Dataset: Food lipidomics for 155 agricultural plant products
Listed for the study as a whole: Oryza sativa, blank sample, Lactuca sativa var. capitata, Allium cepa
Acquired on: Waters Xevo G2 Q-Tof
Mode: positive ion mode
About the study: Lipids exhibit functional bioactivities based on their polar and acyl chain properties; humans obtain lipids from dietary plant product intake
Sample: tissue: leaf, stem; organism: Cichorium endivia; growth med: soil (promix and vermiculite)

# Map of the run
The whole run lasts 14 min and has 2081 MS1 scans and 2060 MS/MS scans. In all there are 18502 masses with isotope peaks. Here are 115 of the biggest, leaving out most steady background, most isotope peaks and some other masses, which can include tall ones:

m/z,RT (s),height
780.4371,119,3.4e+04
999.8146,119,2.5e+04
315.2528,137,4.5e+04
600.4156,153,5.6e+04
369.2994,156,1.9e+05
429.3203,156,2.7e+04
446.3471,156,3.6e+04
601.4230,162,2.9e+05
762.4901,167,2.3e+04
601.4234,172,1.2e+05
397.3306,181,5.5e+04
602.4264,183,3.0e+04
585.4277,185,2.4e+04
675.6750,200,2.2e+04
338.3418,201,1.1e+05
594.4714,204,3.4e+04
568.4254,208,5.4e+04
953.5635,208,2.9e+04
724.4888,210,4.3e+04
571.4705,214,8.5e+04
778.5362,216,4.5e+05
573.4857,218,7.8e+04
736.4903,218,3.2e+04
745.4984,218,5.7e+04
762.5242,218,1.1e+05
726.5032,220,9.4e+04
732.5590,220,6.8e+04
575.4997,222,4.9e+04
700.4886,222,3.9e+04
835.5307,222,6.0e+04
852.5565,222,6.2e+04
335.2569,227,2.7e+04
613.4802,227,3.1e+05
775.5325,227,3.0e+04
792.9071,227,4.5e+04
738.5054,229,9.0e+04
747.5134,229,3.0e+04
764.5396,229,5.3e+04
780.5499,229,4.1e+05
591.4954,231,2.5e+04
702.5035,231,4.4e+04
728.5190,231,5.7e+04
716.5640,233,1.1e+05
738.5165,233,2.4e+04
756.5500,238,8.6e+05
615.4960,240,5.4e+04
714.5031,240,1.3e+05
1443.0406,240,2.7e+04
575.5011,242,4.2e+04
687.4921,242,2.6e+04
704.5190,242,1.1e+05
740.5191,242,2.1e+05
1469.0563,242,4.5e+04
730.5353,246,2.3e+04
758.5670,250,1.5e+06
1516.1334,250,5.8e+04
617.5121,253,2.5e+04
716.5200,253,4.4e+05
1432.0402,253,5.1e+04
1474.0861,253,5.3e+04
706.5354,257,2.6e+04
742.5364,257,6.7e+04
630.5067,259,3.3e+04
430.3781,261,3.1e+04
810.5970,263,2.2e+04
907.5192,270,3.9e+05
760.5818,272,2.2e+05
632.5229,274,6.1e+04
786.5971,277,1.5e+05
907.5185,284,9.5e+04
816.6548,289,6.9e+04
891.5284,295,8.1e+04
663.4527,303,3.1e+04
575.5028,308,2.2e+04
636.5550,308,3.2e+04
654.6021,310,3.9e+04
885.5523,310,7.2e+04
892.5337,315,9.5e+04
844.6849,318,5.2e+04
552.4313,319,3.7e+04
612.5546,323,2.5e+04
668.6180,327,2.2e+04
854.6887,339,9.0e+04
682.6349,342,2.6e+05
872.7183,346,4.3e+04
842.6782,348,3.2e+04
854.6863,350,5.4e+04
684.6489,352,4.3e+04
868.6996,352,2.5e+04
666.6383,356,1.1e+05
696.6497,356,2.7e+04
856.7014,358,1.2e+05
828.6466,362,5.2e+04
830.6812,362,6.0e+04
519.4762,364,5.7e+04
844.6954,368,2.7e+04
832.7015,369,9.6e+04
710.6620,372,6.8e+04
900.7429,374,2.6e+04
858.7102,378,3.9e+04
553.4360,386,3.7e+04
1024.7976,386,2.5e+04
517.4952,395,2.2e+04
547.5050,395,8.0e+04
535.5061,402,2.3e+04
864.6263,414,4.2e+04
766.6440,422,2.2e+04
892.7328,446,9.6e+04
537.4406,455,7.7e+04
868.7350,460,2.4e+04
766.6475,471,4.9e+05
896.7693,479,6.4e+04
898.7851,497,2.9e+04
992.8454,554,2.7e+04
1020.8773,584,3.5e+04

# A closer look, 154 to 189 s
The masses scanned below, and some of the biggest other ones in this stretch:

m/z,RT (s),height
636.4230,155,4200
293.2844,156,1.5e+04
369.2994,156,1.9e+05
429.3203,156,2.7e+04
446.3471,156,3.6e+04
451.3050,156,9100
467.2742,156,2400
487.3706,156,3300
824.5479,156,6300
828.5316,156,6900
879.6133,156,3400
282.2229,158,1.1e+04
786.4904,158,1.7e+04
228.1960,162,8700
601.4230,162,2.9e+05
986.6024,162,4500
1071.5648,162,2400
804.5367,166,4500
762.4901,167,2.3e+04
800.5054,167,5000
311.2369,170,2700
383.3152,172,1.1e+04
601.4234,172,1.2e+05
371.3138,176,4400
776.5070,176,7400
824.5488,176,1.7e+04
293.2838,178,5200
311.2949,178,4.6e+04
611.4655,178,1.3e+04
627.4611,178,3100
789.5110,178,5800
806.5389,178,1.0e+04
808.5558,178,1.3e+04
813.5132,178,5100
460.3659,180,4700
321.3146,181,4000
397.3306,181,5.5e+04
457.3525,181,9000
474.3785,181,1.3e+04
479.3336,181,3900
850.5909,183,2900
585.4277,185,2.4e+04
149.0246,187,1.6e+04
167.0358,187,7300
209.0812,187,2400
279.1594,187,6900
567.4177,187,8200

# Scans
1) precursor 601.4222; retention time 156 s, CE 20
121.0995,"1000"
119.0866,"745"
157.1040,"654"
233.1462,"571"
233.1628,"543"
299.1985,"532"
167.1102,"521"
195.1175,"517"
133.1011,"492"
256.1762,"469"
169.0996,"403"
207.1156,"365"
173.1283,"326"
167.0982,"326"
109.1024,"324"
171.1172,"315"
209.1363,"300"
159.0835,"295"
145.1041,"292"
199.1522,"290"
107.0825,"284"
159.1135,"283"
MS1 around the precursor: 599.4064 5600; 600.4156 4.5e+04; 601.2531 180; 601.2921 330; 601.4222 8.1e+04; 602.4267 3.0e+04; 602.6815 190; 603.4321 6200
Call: Best ion formula, uncertain: C40H57O4+. Some main peaks are unassigned, so the spectrum may be mixed.

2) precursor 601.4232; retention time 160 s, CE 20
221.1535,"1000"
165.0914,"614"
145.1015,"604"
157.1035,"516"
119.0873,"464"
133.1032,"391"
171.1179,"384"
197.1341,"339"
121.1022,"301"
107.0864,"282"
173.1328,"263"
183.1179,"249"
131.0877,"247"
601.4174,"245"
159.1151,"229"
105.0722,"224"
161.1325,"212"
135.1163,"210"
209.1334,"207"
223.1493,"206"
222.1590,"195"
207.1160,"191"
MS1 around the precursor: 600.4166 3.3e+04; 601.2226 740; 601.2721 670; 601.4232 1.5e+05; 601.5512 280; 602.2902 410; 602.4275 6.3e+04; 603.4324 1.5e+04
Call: The ion is C40H57O4+. Confidence 1.00. Class: Prenol lipids.
Peaks:
  223.1493 C17H19+
  221.1535 C14H21O2+
  209.1334 C16H17+
  207.1160 C16H15+
  197.1341 C15H17+
  183.1179 C14H15+
  173.1328 C13H17+
  171.1179 C13H15+
  165.0914 C10H13O2+
  161.1325 C12H17+
  159.1151 C12H15+
  145.1015 C11H13+
  135.1163 C10H15+
  121.1022 C9H13+
  119.0873 C9H11+
  107.0864 C8H11+

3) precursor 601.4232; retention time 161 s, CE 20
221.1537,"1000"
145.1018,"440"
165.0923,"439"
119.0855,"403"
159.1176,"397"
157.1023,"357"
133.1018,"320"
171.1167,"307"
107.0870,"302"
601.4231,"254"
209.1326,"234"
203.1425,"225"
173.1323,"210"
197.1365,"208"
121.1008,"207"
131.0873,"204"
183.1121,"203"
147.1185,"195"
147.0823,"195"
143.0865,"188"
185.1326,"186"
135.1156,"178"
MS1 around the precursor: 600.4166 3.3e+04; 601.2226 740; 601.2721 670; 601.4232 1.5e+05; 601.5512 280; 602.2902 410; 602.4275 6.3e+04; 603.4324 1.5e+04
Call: The ion is C40H57O4+. Confidence 1.00. Class: Prenol lipids.
Peaks:
  601.4231 precursor
  221.1537 C14H21O2+
  209.1326 C16H17+
  203.1425 C14H19O+
  185.1326 C14H17+
  173.1323 C13H17+
  171.1167 C13H15+
  165.0923 C10H13O2+
  159.1176 C12H15+
  157.1023 C12H13+
  147.1185 C11H15+
  145.1018 C11H13+
  143.0865 C11H11+
  135.1156 C10H15+
  133.1018 C10H13+
  131.0873 C10H11+
  121.1008 C9H13+
  119.0855 C9H11+
  107.0870 C8H11+

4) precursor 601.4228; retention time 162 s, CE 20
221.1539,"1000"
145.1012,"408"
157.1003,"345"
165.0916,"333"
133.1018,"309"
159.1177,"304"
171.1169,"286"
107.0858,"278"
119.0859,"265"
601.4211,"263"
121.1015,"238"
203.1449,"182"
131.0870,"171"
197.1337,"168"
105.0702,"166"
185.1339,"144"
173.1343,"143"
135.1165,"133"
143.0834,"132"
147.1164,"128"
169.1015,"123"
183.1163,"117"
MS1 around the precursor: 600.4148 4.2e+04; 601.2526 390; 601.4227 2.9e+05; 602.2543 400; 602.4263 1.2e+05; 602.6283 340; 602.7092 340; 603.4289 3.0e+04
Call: The ion is C40H57O4+. Confidence 0.98. Class: Prenol lipids.
Peaks:
  601.4211 precursor
  221.1539 C14H21O2+
  203.1449 C14H19O+
  197.1337 C15H17+
  185.1339 C14H17+
  183.1163 C14H15+
  173.1343 C13H17+
  171.1169 C13H15+
  169.1015 C13H13+
  165.0916 C10H13O2+
  159.1177 C12H15+
  157.1003 C12H13+
  147.1164 C11H15+
  145.1012 C11H13+
  135.1165 C10H15+
  133.1018 C10H13+
  131.0870 C10H11+
  121.1015 C9H13+
  119.0859 C9H11+
  107.0858 C8H11+
  105.0702 C8H9+

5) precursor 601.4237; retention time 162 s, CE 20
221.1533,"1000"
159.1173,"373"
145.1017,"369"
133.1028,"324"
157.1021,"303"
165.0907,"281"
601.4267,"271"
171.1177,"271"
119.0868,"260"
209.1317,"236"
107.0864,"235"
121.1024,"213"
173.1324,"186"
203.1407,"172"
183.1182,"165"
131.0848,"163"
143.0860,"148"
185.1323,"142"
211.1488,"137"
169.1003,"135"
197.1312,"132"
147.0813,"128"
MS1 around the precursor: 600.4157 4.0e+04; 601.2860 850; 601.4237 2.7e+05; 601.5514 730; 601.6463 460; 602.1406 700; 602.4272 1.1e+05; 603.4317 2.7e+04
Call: The ion is C40H57O4+. Confidence 0.99.
Peaks:
  601.4267 precursor
  221.1533 C14H21O2+
  211.1488 C16H19+
  209.1317 C16H17+
  197.1312 C15H17+
  185.1323 C14H17+
  183.1182 C14H15+
  173.1324 C13H17+
  171.1177 C13H15+
  169.1003 C13H13+
  165.0907 C10H13O2+
  159.1173 C12H15+
  157.1021 C12H13+
  147.0813 C10H11O+
  145.1017 C11H13+
  143.0860 C11H11+
  133.1028 C10H13+
  131.0848 C10H11+
  121.1024 C9H13+
  119.0868 C9H11+
  107.0864 C8H11+

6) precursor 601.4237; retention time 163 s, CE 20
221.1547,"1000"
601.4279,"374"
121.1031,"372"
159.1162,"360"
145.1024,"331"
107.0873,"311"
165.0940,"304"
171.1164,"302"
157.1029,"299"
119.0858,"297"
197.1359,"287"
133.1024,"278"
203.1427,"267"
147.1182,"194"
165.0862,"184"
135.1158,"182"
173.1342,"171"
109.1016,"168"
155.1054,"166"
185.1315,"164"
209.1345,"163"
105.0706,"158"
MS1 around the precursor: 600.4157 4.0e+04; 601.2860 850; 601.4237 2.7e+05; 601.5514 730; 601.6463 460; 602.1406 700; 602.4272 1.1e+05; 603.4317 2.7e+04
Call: The ion is C40H57O4+. Confidence 0.99. Class: Prenol lipids.
Peaks:
  601.4279 precursor
  221.1547 C14H21O2+
  209.1345 C16H17+
  203.1427 C14H19O+
  185.1315 C14H17+
  173.1342 C13H17+
  171.1164 C13H15+
  159.1162 C12H15+
  157.1029 C12H13+
  155.1054 C9H15O2+
  147.1182 C11H15+
  145.1024 C11H13+
  135.1158 C10H15+
  133.1024 C10H13+
  119.0858 C9H11+
  109.1016 C8H13+
  107.0873 C8H11+
  105.0706 C8H9+

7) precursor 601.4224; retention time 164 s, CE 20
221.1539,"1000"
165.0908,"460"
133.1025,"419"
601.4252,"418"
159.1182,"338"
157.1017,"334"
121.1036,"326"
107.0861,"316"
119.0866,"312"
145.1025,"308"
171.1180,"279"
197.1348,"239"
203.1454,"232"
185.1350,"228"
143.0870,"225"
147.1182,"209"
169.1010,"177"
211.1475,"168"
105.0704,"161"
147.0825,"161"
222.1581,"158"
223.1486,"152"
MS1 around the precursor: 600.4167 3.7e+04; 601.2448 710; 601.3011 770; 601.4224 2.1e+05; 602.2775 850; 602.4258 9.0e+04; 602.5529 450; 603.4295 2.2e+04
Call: The ion is C40H57O4+. Confidence 1.00. Class: Prenol lipids.
Peaks:
  601.4252 precursor
  223.1486 C17H19+
  221.1539 C14H21O2+
  211.1475 C16H19+
  171.1180 C13H15+
  169.1010 C13H13+
  165.0908 C10H13O2+
  159.1182 C12H15+
  157.1017 C12H13+
  147.1182 C11H15+
  145.1025 C11H13+
  143.0870 C11H11+
  133.1025 C10H13+
  119.0866 C9H11+
  107.0861 C8H11+
  105.0704 C8H9+

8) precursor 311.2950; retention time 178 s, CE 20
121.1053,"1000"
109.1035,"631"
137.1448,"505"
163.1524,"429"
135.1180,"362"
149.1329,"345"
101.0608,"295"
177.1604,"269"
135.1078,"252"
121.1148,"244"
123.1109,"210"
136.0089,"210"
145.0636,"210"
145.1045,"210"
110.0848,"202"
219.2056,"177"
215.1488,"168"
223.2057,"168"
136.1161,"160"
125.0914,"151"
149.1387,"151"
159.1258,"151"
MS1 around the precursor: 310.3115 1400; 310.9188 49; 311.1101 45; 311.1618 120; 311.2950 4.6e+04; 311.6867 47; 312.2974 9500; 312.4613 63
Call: Best ion formula, uncertain: C20H39O2+. A better scan would help confirm this. Some main peaks are unassigned, so the spectrum may be mixed.

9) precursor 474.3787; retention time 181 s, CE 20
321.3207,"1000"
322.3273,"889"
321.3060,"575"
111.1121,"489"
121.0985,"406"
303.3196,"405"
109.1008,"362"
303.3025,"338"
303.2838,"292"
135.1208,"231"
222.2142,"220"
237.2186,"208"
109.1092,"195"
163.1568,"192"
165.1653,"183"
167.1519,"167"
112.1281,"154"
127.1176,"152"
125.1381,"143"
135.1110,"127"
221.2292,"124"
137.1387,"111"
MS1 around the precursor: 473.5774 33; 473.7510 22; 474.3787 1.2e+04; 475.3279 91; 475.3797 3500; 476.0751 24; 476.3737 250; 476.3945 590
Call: Small ions: 165.1653 C12H21+, 163.1568 C6H19N4O+.

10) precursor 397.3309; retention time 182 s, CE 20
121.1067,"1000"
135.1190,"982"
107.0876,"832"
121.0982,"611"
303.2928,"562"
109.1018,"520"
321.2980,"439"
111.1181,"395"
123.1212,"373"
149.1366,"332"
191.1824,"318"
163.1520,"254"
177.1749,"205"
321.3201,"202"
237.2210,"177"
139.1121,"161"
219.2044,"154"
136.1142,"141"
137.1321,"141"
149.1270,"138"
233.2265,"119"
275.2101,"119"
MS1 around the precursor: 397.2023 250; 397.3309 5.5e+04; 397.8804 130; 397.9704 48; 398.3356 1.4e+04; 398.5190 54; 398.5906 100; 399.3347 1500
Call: Best ion formula, uncertain: C24H45O4+. Some main peaks are unassigned, so the spectrum may be mixed.

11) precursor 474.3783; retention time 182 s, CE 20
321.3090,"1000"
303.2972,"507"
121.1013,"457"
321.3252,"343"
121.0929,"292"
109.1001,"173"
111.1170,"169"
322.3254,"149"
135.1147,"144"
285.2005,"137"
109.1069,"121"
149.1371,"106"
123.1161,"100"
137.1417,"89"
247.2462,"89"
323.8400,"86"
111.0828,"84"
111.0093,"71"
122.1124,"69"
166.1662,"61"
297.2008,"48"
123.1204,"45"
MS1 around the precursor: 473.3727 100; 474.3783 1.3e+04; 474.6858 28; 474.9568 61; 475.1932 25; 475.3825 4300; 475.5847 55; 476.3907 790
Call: Best ion formula, uncertain: C26H52NO6+.

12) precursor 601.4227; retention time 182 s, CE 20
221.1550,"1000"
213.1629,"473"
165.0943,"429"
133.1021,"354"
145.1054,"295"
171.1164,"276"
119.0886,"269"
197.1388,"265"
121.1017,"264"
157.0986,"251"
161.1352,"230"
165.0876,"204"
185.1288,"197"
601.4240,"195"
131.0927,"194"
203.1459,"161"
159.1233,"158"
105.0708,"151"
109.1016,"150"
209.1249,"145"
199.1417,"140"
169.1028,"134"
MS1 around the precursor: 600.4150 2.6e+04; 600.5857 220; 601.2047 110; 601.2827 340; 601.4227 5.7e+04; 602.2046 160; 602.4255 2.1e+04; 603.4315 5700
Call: The ion is C40H57O4+. A better scan would help confirm this. Some main peaks are unassigned, so the spectrum may be mixed.

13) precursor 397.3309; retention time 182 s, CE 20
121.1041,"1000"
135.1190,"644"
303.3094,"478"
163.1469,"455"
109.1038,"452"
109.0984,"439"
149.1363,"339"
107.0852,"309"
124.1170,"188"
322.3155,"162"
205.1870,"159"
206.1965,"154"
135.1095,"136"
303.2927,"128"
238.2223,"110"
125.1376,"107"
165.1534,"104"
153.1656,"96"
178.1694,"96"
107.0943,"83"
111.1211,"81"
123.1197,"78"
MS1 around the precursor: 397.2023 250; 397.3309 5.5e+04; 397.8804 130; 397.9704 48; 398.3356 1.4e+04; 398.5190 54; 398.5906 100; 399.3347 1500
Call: Best ion formula, uncertain: C24H45O4+. A better scan would help confirm this. Some main peaks are unassigned, so the spectrum may be mixed.

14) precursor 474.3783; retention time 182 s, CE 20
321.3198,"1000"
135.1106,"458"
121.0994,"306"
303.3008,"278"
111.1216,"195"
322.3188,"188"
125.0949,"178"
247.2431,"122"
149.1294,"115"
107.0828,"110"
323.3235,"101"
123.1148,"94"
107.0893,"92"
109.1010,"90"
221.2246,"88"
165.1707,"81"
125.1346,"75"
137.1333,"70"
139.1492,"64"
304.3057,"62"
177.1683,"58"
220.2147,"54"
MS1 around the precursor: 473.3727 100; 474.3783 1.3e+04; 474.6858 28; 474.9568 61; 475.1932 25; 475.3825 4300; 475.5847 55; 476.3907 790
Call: Small ions: 139.1492 C10H19+, 137.1333 C10H17+.

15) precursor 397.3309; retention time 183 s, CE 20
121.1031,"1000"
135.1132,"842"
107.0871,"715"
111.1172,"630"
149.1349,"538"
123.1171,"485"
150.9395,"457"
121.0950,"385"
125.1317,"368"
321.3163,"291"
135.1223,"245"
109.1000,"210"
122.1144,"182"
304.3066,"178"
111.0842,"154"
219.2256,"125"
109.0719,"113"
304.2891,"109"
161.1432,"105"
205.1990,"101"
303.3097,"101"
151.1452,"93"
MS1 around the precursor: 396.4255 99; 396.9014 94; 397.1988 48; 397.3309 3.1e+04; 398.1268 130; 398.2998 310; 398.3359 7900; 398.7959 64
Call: Best ion formula, uncertain: C24H45O4+. Some main peaks are unassigned, so the spectrum may be mixed.

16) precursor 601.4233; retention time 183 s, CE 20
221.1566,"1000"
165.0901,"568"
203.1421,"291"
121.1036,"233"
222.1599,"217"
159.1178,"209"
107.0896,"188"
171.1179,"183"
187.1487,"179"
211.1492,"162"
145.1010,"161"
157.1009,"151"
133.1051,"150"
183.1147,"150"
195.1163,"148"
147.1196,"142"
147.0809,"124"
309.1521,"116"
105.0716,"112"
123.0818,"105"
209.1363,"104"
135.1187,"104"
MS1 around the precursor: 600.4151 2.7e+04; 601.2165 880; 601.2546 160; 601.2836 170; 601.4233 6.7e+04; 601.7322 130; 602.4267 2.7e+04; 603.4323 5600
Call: The ion is C40H57O4+.

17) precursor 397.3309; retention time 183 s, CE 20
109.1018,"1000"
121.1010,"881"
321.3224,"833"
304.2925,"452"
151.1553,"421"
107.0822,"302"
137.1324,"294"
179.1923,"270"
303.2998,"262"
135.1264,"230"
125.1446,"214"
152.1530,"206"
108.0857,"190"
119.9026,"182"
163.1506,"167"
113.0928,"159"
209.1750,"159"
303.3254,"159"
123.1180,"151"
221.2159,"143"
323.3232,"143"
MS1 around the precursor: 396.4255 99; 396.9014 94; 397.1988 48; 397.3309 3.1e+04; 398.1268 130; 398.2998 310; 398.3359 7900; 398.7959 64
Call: Best ion formula, uncertain: C24H45O4+. A better scan would help confirm this. Some main peaks are unassigned, so the spectrum may be mixed.

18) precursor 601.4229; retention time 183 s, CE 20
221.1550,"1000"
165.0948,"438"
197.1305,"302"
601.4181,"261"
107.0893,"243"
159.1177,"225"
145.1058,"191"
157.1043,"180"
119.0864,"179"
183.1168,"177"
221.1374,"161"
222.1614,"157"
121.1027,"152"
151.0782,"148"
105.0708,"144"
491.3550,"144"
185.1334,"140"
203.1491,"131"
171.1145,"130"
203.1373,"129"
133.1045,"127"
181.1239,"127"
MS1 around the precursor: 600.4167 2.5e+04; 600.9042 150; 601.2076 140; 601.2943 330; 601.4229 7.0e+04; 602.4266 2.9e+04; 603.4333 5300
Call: Best ion formula, uncertain: C40H57O4+. Confidence 0.79.
Peaks:
  601.4181 precursor
  491.3550 C33H47O3+
  221.1550 C14H21O2+
  197.1305 C15H17+
  185.1334 C14H17+
  183.1168 C14H15+
  181.1239 C11H17O2+
  159.1177 C12H15+
  121.1027 C9H13+
  119.0864 C9H11+
  105.0708 C8H9+

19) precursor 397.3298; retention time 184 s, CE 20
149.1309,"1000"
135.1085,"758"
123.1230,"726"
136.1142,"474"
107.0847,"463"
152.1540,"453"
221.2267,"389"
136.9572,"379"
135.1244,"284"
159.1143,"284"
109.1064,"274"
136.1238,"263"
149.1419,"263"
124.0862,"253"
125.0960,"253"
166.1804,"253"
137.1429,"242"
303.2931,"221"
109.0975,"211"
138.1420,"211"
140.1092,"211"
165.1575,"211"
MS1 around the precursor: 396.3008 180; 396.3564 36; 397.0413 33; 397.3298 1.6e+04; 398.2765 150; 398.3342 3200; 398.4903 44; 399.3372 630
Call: Best ion formula, uncertain: C24H45O4+. Some main peaks are unassigned, so the spectrum may be mixed.

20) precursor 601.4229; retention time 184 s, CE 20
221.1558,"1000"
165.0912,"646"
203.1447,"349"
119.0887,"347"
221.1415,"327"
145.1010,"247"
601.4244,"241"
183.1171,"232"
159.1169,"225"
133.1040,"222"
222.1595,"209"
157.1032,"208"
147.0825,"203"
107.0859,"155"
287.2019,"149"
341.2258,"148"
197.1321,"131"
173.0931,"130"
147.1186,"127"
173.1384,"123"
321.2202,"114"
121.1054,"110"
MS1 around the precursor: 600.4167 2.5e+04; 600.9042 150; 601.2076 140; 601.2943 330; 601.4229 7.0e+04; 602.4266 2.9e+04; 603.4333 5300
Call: The ion is C40H57O4+. A better scan would help confirm this. Confidence 0.96.
Peaks:
  601.4244 precursor
  341.2258 C26H29+
  321.2202 C23H29O+
  287.2019 C19H27O2+
  221.1558 C14H21O2+
  203.1447 C14H19O+
  197.1321 C15H17+
  183.1171 C14H15+
  165.0912 C10H13O2+
  159.1169 C12H15+
  147.1186 C11H15+
  145.1010 C11H13+
  107.0859 C8H11+
Chance of each structure for C40H56O4 [M+H]+:
  capsorubin, CC(C=CC=C(C)C=CC(=O)C1(C)CC(O)CC1(C)C)=CC=CC=C(C)C=CC=C(C)C=CC(=O)C1(C)CC(O)CC1(C)C: 6%
  Nostoxanthin, CC(C=CC=C(C)C=CC1=C(C)CC(O)C(O)C1(C)C)=CC=CC=C(C)C=CC=C(C)C=CC1=C(C)CC(O)C(O)C1(C)C: 3%
  luteoxanthin, CC(C=CC=C(C)C=CC12OC1(C)CC(O)CC2(C)C)=CC=CC=C(C)C=CC=C(C)C1C=C2C(C)(C)CC(O)CC2(C)O1: 3%
  something else: 88%

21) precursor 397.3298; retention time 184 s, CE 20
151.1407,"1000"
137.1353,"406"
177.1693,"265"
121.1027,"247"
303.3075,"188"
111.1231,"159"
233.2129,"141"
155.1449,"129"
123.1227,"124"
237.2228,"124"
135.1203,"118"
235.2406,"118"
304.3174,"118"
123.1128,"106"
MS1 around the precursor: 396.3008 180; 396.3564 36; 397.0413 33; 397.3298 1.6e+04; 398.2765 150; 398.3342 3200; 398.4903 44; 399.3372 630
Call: Best ion formula, uncertain: C24H45O4+. A better scan would help confirm this. Some main peaks are unassigned, so the spectrum may be mixed.

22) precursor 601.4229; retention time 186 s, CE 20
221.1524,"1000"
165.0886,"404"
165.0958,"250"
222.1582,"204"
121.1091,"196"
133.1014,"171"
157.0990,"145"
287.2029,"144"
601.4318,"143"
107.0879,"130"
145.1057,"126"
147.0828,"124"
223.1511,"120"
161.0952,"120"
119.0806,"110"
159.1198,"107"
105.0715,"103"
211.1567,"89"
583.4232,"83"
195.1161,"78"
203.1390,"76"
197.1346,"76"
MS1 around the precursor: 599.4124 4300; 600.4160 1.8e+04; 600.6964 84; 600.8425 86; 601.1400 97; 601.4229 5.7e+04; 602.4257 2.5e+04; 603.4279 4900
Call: The ion is C40H57O4+. A better scan would help confirm this.

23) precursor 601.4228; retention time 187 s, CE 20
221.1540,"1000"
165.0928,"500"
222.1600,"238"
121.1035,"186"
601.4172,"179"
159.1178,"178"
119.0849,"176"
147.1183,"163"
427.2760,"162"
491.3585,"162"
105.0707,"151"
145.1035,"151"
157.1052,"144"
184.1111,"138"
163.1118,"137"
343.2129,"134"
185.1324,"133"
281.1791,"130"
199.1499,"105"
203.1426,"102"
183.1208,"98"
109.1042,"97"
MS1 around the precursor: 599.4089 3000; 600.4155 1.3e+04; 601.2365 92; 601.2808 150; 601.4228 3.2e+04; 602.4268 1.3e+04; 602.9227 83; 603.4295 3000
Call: The ion is C40H57O4+. A better scan would help confirm this. Confidence 0.96.
Peaks:
  221.1540 C14H21O2+
  203.1426 C14H19O+
  199.1499 C15H19+
  185.1324 C14H17+
  165.0928 C10H13O2+
  163.1118 C11H15O+
  159.1178 C12H15+
  147.1183 C11H15+
  119.0849 C9H11+
  105.0707 C8H9+

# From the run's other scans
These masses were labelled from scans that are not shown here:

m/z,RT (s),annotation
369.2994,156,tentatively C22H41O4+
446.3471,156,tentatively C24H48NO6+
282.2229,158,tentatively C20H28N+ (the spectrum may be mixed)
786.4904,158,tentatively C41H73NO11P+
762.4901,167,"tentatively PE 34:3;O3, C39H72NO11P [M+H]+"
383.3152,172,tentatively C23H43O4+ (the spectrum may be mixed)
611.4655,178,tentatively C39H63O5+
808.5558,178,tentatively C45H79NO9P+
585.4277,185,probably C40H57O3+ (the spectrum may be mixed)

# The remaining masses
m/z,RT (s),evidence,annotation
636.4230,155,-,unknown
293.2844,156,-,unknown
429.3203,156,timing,probably [M+H]+ of the molecule that gives 446.3471 (tentatively C24H44O6)
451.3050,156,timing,probably [M+Na]+ of the molecule that gives 446.3471 (tentatively C24H44O6)
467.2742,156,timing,probably [M+K]+ of the molecule that gives 446.3471 (tentatively C24H44O6)
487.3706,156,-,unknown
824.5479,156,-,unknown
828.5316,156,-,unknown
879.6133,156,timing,probably [2M+Na]+ of the molecule that gives 446.3471 (tentatively C24H44O6)
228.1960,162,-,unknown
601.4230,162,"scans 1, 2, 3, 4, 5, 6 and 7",tentatively C40H57O4+ (the spectrum may be mixed)
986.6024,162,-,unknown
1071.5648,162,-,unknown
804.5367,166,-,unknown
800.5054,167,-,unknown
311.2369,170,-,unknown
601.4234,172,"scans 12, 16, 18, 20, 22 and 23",probably C40H57O4+ (the spectrum may be mixed)
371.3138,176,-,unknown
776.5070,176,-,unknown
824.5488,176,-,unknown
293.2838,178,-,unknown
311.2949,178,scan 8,tentatively C20H39O2+ (the spectrum may be mixed)
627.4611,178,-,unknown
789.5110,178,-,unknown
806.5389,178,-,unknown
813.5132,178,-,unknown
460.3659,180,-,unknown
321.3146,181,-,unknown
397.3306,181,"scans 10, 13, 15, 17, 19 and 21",tentatively C24H45O4+ (the spectrum may be mixed)
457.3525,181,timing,probably [M+H]+ of the molecule that gives 474.3785 (tentatively C26H48O6)
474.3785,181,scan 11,"tentatively C26H52NO6+, which with 457.3525 and 479.3336 fits [M+NH4]+ of C26H48O6"
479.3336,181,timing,probably [M+Na]+ of the molecule that gives 474.3785 (tentatively C26H48O6)
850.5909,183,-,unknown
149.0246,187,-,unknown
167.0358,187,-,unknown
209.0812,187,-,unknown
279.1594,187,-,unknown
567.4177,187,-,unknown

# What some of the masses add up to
- At 156 s, 5 masses probably come from one molecule, C24H44O6: 446.3471 [M+NH4]+, 429.3203 [M+H]+, 451.3050 [M+Na]+, 467.2742 [M+K]+ and 879.6133 [2M+Na]+.
- At 181 s, 3 masses probably come from one molecule, C26H48O6: 474.3785 [M+NH4]+, 457.3525 [M+H]+ and 479.3336 [M+Na]+.